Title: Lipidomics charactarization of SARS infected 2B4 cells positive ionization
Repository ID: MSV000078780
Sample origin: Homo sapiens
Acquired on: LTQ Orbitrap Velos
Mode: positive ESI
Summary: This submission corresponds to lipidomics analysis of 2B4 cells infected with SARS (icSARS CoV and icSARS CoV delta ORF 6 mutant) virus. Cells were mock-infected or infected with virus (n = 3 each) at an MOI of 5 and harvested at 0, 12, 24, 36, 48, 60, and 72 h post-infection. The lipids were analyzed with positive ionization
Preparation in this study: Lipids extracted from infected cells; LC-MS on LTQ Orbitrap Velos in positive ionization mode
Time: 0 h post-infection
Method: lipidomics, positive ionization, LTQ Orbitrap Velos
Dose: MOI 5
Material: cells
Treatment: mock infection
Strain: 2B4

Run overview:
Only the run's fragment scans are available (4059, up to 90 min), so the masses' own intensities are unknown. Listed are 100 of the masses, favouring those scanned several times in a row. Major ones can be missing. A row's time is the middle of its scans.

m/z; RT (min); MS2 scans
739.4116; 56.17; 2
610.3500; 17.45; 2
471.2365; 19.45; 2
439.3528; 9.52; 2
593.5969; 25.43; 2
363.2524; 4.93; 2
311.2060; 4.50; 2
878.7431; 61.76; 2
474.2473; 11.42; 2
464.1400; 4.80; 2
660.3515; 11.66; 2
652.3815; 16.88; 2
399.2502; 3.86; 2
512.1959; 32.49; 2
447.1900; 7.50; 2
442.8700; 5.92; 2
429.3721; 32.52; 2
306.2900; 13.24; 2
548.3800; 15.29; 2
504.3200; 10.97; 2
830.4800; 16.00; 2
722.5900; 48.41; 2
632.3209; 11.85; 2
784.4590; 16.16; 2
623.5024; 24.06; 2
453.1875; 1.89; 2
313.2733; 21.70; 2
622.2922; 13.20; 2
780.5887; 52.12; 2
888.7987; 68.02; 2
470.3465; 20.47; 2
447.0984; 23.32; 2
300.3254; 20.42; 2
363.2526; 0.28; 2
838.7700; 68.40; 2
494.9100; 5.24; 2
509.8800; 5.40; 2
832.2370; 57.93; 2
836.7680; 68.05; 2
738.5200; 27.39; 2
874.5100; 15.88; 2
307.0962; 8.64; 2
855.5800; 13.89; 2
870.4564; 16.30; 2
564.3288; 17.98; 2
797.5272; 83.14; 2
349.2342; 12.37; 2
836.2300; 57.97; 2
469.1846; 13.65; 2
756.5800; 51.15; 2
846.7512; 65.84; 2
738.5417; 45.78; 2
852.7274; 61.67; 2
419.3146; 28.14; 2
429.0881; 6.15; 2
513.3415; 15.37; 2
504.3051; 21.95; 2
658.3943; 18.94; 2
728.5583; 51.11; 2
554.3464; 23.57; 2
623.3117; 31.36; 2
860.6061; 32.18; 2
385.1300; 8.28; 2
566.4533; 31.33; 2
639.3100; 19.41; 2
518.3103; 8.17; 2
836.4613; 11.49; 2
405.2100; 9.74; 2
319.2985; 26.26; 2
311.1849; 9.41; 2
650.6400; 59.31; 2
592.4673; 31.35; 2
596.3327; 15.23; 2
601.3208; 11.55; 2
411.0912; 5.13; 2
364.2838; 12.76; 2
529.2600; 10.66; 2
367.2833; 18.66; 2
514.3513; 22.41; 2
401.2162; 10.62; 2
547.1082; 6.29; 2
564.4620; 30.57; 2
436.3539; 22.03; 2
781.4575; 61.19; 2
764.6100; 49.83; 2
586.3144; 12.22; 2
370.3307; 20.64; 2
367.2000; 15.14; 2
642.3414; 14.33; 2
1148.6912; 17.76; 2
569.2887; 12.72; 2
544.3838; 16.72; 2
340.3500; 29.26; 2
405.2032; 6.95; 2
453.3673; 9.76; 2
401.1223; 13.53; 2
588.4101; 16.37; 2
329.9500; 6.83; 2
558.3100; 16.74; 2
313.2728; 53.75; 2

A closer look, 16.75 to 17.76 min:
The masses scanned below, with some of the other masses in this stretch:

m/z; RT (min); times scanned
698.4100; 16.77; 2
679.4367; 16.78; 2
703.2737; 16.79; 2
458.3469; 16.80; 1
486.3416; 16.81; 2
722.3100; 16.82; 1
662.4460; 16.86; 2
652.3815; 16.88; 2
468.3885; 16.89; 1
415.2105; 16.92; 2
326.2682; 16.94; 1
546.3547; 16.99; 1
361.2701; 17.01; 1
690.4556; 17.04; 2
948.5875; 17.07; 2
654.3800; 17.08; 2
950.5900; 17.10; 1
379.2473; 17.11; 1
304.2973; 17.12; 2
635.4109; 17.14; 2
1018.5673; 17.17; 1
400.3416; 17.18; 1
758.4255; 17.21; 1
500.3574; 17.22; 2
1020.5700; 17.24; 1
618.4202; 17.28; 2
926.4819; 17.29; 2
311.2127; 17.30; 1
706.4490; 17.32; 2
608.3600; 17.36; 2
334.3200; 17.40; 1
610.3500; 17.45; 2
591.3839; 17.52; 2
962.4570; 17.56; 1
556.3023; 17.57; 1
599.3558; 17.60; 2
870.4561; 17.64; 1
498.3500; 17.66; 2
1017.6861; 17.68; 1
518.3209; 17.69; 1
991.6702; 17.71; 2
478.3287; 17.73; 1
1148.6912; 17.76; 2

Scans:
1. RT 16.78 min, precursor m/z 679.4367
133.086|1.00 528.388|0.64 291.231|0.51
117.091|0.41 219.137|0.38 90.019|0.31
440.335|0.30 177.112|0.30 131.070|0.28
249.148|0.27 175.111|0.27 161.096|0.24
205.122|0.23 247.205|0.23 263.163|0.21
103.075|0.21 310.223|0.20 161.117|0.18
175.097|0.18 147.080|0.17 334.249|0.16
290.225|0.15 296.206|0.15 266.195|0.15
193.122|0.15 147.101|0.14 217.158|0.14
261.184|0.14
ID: Small ions: 147.101 C7H15O3+, 133.086 C6H13O3+, 131.070 C6H11O3+, 117.091 C6H13O2+, 103.075 C5H11O2+. Formula candidates: C33H63N2O12+, score 0.11.

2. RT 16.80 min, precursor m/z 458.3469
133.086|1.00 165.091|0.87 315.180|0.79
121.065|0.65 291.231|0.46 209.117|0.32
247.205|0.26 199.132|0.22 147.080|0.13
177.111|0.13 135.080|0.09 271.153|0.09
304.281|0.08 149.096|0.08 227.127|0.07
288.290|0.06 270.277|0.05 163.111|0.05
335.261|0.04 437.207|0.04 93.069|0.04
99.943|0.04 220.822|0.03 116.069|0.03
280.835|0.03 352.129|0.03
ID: Tentatively CCCCCCC(C)(C)c1ccc(OCCOCCOCCOCCOCCO)cc1 or a related isomer (C25H44O6, [M+NH4]+).
Peak assignments: 121.065 C8H9O+; 135.080 C9H11O+; 147.080 C10H11O+; 149.096 C10H13O+; 163.111 C11H15O+; 165.091 C10H13O2+; 199.132 C11H19O3+; 209.117 C12H17O3+; 227.127 C12H19O4+; 247.205 C17H27O+; 271.153 C14H23O5+; 288.290 C17H38NO2+; 315.180 C16H27O6+
Structure candidates for C25H44O6 [M+NH4]+, most likely first: 0.32 CCCCCCC(C)(C)c1ccc(OCCOCCOCCOCCOCCO)cc1; 0.11 CCCCCCCCCc1ccc(OCCOCCOCCOCCOCCO)cc1; 0.04 CCCCCC(C)(CC)c1ccc(OCCOCCOCCOCCOCCO)cc1; 0.04 CCC(C)CCC(CC)c1ccc(OCCOCCOCCOCCOCCO)cc1; 0.49 something else

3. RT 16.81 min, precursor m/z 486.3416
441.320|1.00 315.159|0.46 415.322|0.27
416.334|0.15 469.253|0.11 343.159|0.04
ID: C26H48NO7+; most likely C26H44O7 as [M+NH4]+. No structure assigned. A better scan would help confirm this.
Peak assignments: 441.320 C25H45O6+
Structure candidates for C26H44O7 [M+NH4]+, most likely first: 0.39 CCCCCCCCCc1ccc(OCCOCCOCCOCCOCCC(=O)O)cc1; 0.61 something else

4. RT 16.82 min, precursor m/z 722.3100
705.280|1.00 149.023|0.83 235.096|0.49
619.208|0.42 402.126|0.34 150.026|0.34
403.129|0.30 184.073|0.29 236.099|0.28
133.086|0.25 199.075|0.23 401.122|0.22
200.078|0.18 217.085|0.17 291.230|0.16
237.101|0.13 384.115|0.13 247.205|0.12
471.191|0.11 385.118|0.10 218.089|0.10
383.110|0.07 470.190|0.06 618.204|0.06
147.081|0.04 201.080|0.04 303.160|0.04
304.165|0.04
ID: Small ions: 133.086 C6H13O3+. Formula candidates: C38H48N3O9S+, score 0.14.

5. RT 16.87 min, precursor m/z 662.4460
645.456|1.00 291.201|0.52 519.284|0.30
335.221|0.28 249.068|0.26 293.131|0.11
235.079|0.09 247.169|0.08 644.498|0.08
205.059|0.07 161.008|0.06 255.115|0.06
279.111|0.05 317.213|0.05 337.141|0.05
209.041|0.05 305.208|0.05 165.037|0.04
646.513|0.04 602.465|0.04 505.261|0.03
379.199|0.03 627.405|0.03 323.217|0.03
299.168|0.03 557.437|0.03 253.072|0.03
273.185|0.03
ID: The ion is C34H64NO11+. A better scan would help confirm this.

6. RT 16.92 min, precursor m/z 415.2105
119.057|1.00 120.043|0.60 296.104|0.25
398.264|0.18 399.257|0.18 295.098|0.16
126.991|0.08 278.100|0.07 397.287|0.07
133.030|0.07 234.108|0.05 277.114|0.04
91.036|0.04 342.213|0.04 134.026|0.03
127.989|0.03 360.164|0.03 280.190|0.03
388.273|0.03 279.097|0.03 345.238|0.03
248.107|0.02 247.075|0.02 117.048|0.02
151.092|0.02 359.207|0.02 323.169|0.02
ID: Ion formula probably C24H31O6+. A better scan would help confirm this. Some main peaks are unassigned, so the spectrum may be mixed.

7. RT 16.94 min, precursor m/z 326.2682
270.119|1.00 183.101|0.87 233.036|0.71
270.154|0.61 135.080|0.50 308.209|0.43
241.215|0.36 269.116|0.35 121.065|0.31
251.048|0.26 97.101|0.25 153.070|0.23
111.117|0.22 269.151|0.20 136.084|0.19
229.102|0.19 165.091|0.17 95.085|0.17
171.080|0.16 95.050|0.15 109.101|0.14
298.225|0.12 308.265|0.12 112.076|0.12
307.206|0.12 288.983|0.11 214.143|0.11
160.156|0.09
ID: Ion formula probably C19H36NO3+.

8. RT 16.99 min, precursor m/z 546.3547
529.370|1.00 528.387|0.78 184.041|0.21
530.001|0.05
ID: The ion is C28H53NO7P+. A better scan would help confirm this. Some main peaks are unassigned, so the spectrum may be mixed.

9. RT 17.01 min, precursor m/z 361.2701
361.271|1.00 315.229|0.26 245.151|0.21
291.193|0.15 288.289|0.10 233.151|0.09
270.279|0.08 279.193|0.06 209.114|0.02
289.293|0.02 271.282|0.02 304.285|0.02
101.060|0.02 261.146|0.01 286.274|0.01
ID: Neutral losses: C2H6O to 315.229. Small ions: 101.060 C5H9O2+. Formula candidates: C21H38NaO3+, score 0.19.

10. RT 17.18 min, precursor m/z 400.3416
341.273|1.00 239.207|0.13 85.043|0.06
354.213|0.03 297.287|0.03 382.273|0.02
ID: The ion is C23H46NO4+. Some main peaks are unassigned, so the spectrum may be mixed.

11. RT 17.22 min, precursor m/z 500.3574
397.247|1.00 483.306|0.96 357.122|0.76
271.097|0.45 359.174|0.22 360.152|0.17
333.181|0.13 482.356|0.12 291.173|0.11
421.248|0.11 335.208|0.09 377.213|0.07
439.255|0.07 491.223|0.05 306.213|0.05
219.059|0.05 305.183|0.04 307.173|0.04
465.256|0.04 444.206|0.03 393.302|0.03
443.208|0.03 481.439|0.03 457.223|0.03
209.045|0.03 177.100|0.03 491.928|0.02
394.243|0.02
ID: The ion is C27H50NO7+. A better scan would help confirm this. Some main peaks are unassigned, so the spectrum may be mixed.

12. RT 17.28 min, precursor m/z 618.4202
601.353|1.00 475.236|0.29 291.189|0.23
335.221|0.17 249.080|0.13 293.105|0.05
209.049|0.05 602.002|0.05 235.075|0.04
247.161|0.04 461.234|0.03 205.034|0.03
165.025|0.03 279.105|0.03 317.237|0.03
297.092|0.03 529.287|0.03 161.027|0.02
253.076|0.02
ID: Ion formula probably C32H60NO10+. A better scan would help confirm this. Some main peaks are unassigned, so the spectrum may be mixed.

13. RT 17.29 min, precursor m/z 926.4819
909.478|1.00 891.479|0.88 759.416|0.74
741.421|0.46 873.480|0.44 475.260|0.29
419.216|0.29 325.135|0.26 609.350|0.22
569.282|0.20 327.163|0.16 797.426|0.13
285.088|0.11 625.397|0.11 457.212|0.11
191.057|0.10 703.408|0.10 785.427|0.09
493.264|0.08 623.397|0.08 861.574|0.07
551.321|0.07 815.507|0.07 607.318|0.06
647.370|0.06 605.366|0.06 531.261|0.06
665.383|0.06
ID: The ion is C57H68NO10+. Class: Benzene and substituted derivatives. A better scan would help confirm this.
Peak assignments: 191.057 C10H9NO3+•; 419.216 C19H33NO9+•; 551.321 C30H47O9+; 569.282 C43H37O+; 605.366 C34H53O9+; 607.318 C43H43O3+; 609.350 C47H45+; 625.397 C37H55NO7+•; 647.370 C43H51O5+; 665.383 C43H53O6+; 741.421 C45H59NO8+•; 759.416 C56H55O2+; 797.426 C48H61O10+; 873.480 C54H67NO9+•; 909.478 C57H67NO9+•

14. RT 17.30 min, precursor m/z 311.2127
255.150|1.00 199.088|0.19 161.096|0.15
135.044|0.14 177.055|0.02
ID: C18H32O2P+; most likely C18H31O2P as [M+H]+. No structure assigned.
Peak assignments: 199.088 C10H16O2P+; 255.150 C14H24O2P+
Structure candidates for C18H31O2P [M+H]+, most likely first: 0.15 CC(C)(C)c1cc(C(C)(C)C)c(OPO)c(C(C)(C)C)c1 (in silico); 0.85 something else

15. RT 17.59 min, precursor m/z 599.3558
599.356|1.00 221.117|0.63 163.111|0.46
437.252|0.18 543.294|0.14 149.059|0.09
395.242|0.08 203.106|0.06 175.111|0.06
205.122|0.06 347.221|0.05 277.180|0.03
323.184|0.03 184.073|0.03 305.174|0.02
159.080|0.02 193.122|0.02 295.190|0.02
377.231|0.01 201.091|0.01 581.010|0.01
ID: Neutral losses: C4H8 to 543.294. Formula candidates: C35H51O8+, score 0.81. Top candidate: [M+H]+ of C35H50O8. If C35H51O8+: fragments: 543.294 C31H43O8+, 437.252 C24H37O7+, 395.242 C22H35O6+, 347.221 C21H31O4+, 323.184 C18H27O5+, 277.180 C17H25O3+, 221.117 C13H17O3+, 205.122 C13H17O2+, 203.106 C13H15O2+, 175.111 C12H15O+, 163.111 C11H15O+, 149.059 C9H9O2+.

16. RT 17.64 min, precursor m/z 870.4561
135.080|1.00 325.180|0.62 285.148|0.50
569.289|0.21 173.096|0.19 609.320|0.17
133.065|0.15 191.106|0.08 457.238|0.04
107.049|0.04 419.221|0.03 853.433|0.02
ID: C54H64NO9+; most likely C54H60O9 as [M+NH4]+. No structure assigned.
Peak assignments: 107.049 C7H7O+; 133.065 C9H9O+; 135.080 C9H11O+; 173.096 C12H13O+; 191.106 C12H15O2+; 285.148 C18H21O3+; 325.180 C21H25O3+; 457.238 C30H33O4+; 569.289 C36H41O6+; 609.320 C39H45O6+
Structure candidates for C54H60O9 [M+NH4]+, most likely first: 0.16 CC1(C)c2ccc(cc2)OCC(O)COc2ccc(cc2)C(C)(C)c2ccc(cc2)OCC(O)COc2ccc(cc2)C(C)(C)c2ccc(cc2)OCC(O)COc2ccc1cc2; 0.06 CC(C)(c1ccc(O)cc1)c1ccc(OCC(O)COc2ccc(C(C)(C)c3ccc(OCC(O)COc4ccc(C(C)(C)c5ccc(OCC6CO6)cc5)cc4)cc3)cc2)cc1 (in silico); 0.03 C=C(C)c1ccccc1OCC(O)COc1ccc(C(C)(C)c2ccc(OCC(O)COc3ccc(C(C)(C)c4ccc(OCC(O)COc5ccccc5)cc4)cc3)cc2)cc1 (in silico); 0.75 something else

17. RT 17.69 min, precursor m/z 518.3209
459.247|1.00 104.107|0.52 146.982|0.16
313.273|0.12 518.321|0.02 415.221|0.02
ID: LPC 16:0, C24H50NO7P, [M+Na]+ (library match).
Peak assignments: 104.107 C5H14NO+; 146.982 C2H5NaO4P+; 313.273 C19H37O3+; 415.221 C19H37NaO6P+; 459.247 C21H41NaO7P+; 518.321 C24H50NNaO7P+ precursor

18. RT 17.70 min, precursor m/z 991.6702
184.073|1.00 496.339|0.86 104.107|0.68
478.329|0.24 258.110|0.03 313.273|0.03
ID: Appears at about the same time as scan 17, and together they fit one molecule, C24H50NO7P, as [M+Na]+ there and [2M+H]+ here. The ion is then C48H101N2O14P2+.
Peak assignments: 104.107 C5H14NO+; 184.073 C5H15NO4P+

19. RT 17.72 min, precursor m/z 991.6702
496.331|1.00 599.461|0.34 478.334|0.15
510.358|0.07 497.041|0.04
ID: Comes out with scan 17, and the two masses fit one molecule, C24H50NO7P, as [M+Na]+ there and [2M+H]+ here. The ion is then C48H101N2O14P2+.
Peak assignments: 496.331 C24H52NO5P2+; 510.358 C32H48NO4+; 599.461 C33H63N2O7+

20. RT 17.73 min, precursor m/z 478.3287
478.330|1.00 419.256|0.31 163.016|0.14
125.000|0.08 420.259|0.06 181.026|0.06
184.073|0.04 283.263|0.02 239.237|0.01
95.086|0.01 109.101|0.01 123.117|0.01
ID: Probably LPC O-16:2, C24H48NO6P, as [M+H]+.
Peak assignments: 125.000 C2H6O4P+; 163.016 C5H8O4P+; 181.026 C5H10O5P+; 184.073 C5H15NO4P+; 239.237 C16H31O+; 283.263 C18H35O2+; 419.256 C21H40O6P+; 478.330 C24H49NO6P+ precursor

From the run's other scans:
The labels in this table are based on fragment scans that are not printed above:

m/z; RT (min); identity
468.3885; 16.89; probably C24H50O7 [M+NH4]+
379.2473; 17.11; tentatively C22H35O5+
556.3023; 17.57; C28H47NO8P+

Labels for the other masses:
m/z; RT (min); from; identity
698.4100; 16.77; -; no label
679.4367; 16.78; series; probably an ethoxylated polymer, one of a series 44.026 Da apart in neutral mass
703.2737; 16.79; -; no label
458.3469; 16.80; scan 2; tentatively CCCCCCC(C)(C)c1ccc(OCCOCCOCCOCCOCCO)cc1 or an isomer, C25H44O6 [M+NH4]+, usually a lab contaminant
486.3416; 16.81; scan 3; probably C26H44O7 [M+NH4]+
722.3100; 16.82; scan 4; no label
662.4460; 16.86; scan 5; probably C34H64NO11+
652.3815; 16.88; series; probably an ethoxylated polymer, one of a series 44.026 Da apart in neutral mass
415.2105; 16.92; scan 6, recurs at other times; tentatively C24H31O6+ (the spectrum may be mixed) (perhaps background, or a peak's tail)
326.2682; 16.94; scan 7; tentatively C19H36NO3+
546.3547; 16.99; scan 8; probably C28H53NO7P+ (the spectrum may be mixed)
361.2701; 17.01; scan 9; no label
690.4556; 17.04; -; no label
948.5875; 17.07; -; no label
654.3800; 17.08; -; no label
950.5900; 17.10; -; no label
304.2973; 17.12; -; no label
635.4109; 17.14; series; probably an ethoxylated polymer, one of a series 44.026 Da apart in neutral mass
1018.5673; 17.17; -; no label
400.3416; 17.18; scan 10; probably C23H46NO4+ (the spectrum may be mixed)
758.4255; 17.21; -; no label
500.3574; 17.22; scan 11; probably C27H50NO7+ (the spectrum may be mixed), in a PEG-type series, so probably a contaminant
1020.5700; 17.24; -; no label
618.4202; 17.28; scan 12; tentatively C32H60NO10+ (the spectrum may be mixed)
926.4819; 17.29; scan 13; probably C57H68NO10+
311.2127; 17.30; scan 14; probably C18H31O2P [M+H]+
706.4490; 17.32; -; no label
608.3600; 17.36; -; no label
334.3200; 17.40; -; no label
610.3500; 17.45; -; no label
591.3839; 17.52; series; probably an ethoxylated polymer, one of a series 44.026 Da apart in neutral mass
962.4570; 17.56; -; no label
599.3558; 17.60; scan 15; no label
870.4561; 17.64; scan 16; probably C54H60O9 [M+NH4]+
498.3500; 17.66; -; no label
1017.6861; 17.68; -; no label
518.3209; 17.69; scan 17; putatively LPC 16:0, C24H50NO7P [M+Na]+
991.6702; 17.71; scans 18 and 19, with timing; probably [2M+H]+ of the molecule that gives 518.3209 (putatively LPC 16:0)
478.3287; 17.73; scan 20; likely LPC O-16:2, C24H48NO6P [M+H]+
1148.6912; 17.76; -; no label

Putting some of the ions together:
- At 17.69 min, 2 masses probably come from one molecule, putatively LPC 16:0 (C24H50NO7P): 518.3209 [M+Na]+ and 991.6702 [2M+H]+.